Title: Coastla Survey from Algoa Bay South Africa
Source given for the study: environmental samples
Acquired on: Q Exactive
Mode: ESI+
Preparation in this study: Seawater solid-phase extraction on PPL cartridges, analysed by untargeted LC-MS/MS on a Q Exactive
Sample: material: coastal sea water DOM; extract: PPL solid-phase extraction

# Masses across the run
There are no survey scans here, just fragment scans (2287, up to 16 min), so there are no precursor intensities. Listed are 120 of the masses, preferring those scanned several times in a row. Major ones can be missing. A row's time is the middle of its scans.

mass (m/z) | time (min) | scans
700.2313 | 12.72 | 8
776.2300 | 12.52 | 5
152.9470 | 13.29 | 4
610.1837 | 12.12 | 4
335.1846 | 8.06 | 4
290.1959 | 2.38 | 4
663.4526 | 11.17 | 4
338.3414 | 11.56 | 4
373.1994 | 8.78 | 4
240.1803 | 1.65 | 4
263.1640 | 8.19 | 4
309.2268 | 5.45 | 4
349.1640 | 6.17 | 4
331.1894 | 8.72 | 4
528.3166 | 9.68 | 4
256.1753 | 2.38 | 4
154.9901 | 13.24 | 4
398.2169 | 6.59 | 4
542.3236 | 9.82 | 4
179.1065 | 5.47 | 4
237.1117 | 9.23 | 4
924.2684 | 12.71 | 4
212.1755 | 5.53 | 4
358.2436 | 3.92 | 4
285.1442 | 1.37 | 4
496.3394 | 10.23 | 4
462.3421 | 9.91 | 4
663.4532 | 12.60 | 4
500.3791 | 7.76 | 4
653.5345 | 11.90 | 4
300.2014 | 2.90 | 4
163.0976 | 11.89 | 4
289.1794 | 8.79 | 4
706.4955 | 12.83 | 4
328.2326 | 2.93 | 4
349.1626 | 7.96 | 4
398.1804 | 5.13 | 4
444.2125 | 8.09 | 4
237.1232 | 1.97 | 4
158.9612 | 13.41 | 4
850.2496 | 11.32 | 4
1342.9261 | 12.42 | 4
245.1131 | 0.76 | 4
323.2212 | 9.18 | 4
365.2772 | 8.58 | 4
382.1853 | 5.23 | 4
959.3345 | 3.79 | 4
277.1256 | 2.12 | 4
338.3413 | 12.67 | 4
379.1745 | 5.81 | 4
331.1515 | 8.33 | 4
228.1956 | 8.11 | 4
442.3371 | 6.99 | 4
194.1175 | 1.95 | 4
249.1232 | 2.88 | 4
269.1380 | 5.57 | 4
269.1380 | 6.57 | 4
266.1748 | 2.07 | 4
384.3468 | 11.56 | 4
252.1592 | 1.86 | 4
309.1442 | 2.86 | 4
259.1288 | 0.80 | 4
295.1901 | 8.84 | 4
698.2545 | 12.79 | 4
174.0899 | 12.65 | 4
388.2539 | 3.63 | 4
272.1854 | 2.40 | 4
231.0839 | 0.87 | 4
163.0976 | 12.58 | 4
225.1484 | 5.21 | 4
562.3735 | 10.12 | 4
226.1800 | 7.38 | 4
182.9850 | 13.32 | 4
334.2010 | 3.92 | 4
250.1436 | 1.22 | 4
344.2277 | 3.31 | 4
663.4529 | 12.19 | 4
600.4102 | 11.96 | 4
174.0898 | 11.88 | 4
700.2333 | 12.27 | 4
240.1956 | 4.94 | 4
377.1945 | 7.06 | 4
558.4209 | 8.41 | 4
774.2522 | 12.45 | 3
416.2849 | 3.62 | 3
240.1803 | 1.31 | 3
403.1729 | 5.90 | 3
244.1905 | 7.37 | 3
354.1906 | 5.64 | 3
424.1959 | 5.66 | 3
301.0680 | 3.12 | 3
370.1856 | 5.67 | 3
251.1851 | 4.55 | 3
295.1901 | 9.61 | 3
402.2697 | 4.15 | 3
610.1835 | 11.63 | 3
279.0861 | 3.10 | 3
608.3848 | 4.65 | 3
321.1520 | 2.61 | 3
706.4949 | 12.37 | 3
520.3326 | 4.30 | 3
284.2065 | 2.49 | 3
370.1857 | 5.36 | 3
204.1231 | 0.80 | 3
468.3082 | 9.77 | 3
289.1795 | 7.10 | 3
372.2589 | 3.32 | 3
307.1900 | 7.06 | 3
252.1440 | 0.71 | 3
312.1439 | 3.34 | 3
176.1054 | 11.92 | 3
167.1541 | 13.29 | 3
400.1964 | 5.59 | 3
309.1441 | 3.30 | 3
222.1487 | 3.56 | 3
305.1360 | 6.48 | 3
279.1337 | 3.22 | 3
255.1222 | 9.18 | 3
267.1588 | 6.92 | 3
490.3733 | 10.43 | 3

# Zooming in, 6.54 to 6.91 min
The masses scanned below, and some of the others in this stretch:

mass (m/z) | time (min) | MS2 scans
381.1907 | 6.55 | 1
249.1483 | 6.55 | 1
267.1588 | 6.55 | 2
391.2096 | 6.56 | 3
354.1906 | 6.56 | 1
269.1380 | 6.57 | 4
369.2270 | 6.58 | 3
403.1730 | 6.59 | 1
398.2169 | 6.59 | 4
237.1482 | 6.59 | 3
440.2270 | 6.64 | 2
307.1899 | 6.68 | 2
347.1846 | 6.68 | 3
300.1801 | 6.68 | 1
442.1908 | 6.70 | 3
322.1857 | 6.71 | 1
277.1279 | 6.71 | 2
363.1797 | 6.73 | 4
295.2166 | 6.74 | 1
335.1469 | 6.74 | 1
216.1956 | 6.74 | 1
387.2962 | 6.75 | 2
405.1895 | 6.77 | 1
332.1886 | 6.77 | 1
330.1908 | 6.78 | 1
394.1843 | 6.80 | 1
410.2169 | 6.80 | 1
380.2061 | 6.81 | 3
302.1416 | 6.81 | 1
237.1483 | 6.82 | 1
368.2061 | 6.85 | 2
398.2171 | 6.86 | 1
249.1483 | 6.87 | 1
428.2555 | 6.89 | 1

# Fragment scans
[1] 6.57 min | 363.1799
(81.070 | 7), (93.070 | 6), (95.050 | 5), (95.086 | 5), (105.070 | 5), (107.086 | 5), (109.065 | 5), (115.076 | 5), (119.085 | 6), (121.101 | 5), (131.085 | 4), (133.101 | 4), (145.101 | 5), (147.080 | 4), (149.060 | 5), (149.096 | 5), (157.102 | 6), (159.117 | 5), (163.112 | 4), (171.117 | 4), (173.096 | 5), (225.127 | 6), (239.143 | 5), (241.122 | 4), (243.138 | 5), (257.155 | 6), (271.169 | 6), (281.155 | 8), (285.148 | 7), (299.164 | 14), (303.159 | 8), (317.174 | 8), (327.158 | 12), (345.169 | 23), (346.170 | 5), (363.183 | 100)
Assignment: Losses from the precursor: C2H4O2 to 303.159, CH2O2 + H2O to 299.164. Small ions: 157.102 C12H13+, 149.096 C10H13O+, 119.085 C9H11+, 93.070 C7H9+, 81.070 C6H9+.

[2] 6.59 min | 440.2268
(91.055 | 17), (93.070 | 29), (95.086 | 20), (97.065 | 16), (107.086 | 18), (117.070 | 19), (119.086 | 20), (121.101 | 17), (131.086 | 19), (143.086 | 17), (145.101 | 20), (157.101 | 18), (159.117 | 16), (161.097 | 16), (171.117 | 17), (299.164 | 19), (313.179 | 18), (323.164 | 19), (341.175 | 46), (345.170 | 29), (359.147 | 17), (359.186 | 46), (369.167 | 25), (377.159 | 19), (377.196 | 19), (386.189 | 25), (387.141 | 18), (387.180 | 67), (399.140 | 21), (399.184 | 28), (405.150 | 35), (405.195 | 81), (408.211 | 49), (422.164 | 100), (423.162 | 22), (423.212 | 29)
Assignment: Ion C22H34NO8+, likely [M+NH4]+ of C22H30O8; structure open. Confidence 0.87.

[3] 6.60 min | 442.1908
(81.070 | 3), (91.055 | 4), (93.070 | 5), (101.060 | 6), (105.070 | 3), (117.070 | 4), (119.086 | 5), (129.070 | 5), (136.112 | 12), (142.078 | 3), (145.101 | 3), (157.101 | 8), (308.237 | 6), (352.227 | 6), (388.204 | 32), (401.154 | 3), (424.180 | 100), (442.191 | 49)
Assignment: Candidate ion formulas, none certain: C23H34Cl2NO3+, score 0.21. Small ions: 157.101 C12H13+, 136.112 C9H14N+, 101.060 C5H9O2+, 93.070 C7H9+.

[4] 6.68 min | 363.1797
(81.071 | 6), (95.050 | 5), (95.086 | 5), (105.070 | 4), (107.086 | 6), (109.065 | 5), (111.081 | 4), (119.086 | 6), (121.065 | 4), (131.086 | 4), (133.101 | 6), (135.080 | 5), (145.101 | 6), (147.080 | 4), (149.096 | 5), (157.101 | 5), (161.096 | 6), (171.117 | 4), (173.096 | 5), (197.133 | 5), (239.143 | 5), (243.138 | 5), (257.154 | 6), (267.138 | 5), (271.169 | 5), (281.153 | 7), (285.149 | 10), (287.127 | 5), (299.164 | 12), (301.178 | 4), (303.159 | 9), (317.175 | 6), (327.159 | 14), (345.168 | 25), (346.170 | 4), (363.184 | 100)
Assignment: Losses from the precursor: 2 H2O to 327.159, CH2O2 to 317.175, C2H4O2 to 303.159, CH2O2 + H2O to 299.164. Small ions: 149.096 C10H13O+, 133.101 C10H13+, 119.086 C9H11+, 107.086 C8H11+, 81.071 C6H9+.

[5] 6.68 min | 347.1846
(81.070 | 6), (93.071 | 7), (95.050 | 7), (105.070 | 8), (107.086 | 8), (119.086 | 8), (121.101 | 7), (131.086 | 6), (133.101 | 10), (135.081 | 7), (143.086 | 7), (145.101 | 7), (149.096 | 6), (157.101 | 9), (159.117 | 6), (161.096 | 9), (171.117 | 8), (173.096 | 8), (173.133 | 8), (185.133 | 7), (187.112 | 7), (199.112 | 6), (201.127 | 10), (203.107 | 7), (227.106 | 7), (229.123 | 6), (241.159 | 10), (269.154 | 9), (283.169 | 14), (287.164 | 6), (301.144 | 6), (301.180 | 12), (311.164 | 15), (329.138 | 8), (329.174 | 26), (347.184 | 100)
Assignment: Losses from the precursor: H2O to 329.174, 2 H2O to 311.164, CH2O2 to 301.180, CH2O2 + H2O to 283.169. Small ions: 173.133 C13H17+, 171.117 C13H15+, 161.096 C11H13O+, 157.101 C12H13+, 133.101 C10H13+.

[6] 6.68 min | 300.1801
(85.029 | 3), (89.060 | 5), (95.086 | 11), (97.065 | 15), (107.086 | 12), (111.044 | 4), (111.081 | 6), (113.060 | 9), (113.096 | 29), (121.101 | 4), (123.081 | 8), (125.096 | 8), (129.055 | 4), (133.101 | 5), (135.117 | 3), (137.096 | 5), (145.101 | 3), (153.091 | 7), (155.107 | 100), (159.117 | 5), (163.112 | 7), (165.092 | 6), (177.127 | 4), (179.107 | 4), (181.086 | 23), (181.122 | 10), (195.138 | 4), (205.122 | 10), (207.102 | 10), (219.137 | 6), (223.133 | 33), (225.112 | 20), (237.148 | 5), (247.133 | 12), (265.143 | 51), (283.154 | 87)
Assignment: Ion C15H26NO5+, likely [M+NH4]+ of C15H22O5; structure open. Confidence 0.99.

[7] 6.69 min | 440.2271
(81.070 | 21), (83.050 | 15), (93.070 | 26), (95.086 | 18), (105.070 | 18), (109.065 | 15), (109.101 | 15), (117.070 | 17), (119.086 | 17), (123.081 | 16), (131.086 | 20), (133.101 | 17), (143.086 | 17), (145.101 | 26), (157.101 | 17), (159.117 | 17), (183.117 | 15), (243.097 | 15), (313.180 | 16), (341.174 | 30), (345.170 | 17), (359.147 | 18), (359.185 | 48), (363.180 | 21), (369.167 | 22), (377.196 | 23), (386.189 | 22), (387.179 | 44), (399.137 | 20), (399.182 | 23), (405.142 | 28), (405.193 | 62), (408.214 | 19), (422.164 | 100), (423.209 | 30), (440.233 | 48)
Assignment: Assigned ions: 405.193 C22H29O7+, 359.185 C21H27O5+. Ion C22H34NO8+, likely [M+NH4]+ of C22H30O8; structure open. Confidence 0.88.

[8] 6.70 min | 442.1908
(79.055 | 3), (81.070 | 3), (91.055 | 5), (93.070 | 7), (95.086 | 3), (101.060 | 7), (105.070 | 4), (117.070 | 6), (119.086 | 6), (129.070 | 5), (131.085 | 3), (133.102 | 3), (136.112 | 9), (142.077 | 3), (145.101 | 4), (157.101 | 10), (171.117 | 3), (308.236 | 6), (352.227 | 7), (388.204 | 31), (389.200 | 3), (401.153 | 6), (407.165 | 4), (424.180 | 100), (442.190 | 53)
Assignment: Candidate ion formulas, none certain: C23H34Cl2NO3+, score 0.22. Losses from the precursor: H2O to 424.180. Small ions: 157.101 C12H13+, 136.112 C9H14N+, 119.086 C9H11+, 101.060 C5H9O2+, 93.070 C7H9+.

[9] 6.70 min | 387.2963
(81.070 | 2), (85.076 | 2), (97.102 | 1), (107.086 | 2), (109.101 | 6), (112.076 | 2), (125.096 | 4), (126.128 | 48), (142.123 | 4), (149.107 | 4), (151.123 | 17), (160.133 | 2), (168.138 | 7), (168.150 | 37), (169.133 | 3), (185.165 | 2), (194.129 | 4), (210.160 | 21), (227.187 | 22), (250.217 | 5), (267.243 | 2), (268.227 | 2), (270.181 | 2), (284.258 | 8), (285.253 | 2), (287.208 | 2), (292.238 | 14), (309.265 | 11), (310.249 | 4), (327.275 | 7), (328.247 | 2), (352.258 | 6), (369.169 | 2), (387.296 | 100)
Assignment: Candidate ion formulas, none certain: C19H39N4O4+, score 0.88. The first would be C19H38N4O4 as [M+H]+. Small ions: 168.150 C9H18N3+, 151.123 C9H15N2+, 142.123 C8H16NO+, 126.128 C8H16N+, 109.101 C8H13+.

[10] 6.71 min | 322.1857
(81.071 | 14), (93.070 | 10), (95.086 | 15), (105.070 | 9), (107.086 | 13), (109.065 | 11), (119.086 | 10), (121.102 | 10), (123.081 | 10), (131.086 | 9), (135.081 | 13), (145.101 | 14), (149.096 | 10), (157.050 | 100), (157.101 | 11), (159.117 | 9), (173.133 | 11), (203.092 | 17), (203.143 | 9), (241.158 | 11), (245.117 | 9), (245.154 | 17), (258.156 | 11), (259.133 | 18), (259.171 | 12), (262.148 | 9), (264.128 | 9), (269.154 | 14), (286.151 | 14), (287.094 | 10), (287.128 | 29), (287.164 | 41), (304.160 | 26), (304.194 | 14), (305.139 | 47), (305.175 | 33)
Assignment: Assigned product ions: 203.092 C9H15O5+, 157.050 C7H9O4+, 95.086 C7H11+. Ion formula probably C14H28NO7+.

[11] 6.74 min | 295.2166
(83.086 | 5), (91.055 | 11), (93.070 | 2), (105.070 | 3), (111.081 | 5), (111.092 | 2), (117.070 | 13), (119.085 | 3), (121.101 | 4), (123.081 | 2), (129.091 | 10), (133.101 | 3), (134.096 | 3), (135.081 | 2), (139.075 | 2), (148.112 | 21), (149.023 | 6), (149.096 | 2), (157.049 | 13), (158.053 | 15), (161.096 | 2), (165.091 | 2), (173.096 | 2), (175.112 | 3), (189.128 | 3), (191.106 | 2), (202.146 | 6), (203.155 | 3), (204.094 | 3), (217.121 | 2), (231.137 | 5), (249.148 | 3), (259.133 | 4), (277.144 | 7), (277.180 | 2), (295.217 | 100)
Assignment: Composition C20H27N2+; not identified further.

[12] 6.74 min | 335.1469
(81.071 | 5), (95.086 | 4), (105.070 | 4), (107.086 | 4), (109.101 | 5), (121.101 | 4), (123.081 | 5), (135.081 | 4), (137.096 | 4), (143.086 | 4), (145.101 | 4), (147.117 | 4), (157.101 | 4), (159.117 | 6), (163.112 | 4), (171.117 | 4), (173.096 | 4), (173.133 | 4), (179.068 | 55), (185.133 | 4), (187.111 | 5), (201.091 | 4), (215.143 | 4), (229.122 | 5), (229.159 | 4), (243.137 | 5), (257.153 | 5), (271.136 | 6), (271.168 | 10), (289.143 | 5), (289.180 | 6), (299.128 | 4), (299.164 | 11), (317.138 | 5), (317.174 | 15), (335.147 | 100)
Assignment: Ion formula probably C16H24NaO6+. This ion alone may not settle the call. Confidence 0.74.

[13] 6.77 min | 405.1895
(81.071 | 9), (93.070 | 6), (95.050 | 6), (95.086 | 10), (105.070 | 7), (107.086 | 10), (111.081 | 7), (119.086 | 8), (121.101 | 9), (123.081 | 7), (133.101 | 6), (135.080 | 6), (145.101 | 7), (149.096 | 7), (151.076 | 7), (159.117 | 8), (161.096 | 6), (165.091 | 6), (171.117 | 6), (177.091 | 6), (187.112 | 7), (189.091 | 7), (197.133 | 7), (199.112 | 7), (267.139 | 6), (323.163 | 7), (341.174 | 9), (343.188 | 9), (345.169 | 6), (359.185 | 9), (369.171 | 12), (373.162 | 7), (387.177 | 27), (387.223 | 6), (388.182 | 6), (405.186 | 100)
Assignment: Ion formula probably C22H29O7+. Confidence 0.51.

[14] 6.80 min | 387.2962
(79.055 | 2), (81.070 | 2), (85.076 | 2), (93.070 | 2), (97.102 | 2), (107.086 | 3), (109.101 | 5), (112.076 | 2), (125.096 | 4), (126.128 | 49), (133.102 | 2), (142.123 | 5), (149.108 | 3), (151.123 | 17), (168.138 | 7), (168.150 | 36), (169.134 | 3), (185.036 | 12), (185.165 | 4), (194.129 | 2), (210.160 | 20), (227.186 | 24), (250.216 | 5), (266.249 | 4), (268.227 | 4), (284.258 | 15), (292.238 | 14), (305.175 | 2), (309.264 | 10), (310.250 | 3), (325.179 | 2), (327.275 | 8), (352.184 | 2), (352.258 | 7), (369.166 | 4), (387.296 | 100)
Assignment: Candidate ion formulas, none certain: C19H39N4O4+, score 0.31. Small ions: 168.150 C9H18N3+, 151.123 C9H15N2+, 142.123 C8H16NO+, 126.128 C8H16N+, 109.101 C8H13+.

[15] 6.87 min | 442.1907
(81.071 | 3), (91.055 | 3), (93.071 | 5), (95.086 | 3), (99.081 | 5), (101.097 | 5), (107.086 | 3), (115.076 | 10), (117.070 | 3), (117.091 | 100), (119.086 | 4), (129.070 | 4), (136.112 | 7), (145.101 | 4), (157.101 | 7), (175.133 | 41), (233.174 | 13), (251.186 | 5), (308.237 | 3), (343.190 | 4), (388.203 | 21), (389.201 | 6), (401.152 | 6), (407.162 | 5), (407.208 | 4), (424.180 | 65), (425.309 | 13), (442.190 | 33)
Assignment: Small ions: 157.101 C12H13+, 136.112 C9H14N+, 117.091 C6H13O2+, 115.076 C6H11O2+.

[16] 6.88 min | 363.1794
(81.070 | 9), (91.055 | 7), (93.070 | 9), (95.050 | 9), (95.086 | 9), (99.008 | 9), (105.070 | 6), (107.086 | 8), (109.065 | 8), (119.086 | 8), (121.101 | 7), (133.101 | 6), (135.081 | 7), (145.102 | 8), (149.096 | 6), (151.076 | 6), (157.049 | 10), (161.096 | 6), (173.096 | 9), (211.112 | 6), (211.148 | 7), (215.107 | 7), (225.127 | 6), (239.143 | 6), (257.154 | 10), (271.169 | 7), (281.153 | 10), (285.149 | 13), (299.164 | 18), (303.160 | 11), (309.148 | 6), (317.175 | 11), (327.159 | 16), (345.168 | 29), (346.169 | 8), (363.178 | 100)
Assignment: Losses from the precursor: 2 H2O to 327.159, CH2O2 to 317.175, C2H4O2 to 303.160, CH2O2 + H2O to 299.164. Small ions: 99.008 C4H3O3+, 95.086 C7H11+, 95.050 C6H7O+, 93.070 C7H9+, 81.070 C6H9+.

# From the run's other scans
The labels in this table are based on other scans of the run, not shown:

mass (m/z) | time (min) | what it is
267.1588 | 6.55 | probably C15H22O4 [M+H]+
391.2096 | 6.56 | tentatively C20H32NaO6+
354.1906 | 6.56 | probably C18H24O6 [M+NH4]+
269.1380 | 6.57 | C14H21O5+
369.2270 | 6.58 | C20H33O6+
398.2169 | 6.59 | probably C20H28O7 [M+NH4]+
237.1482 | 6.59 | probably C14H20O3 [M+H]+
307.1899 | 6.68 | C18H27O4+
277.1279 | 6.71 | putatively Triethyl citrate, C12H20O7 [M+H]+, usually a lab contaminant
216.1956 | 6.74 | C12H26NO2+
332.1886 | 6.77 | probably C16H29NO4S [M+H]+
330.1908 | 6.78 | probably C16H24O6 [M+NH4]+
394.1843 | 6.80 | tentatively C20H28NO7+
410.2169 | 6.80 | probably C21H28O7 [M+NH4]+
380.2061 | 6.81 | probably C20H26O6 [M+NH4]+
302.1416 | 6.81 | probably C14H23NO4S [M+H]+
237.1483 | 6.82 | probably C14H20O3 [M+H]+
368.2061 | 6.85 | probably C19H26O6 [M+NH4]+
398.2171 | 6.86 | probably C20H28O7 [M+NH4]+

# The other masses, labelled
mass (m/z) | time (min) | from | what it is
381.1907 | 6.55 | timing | probably [M+H]+ of the molecule that gives 398.2169 (C20H28O7)
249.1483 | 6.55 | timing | probably [M+H-H2O]+ of the molecule that gives 267.1588 (C15H22O4)
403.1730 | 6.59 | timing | probably [M+Na]+ of the molecule that gives 398.2169 (C20H28O7)
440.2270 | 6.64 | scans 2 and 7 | probably C22H30O8 [M+NH4]+
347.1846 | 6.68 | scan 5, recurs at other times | unassigned (perhaps background, or a peak's tail)
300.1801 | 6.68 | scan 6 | probably C15H22O5 [M+NH4]+
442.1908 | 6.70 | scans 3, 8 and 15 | unassigned
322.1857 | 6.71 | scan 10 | tentatively C14H28NO7+
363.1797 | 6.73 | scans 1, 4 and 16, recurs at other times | unassigned (perhaps background, or a peak's tail)
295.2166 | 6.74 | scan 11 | probably C20H27N2+
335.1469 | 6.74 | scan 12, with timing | probably [M+Na]+ of the molecule that gives 330.1908 (C16H24O6)
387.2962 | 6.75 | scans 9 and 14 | unassigned
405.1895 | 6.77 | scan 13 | tentatively C22H29O7+
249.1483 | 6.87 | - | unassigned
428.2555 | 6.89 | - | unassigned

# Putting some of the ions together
- At 6.55 min, 2 masses probably come from one molecule, C15H22O4: 267.1588 [M+H]+ and 249.1483 [M+H-H2O]+.
- At 6.59 min, 3 masses probably come from one molecule, C20H28O7: 398.2169 [M+NH4]+, 381.1907 [M+H]+ and 403.1730 [M+Na]+.
- At 6.78 min, 2 masses probably come from one molecule, C16H24O6: 330.1908 [M+NH4]+ and 335.1469 [M+Na]+.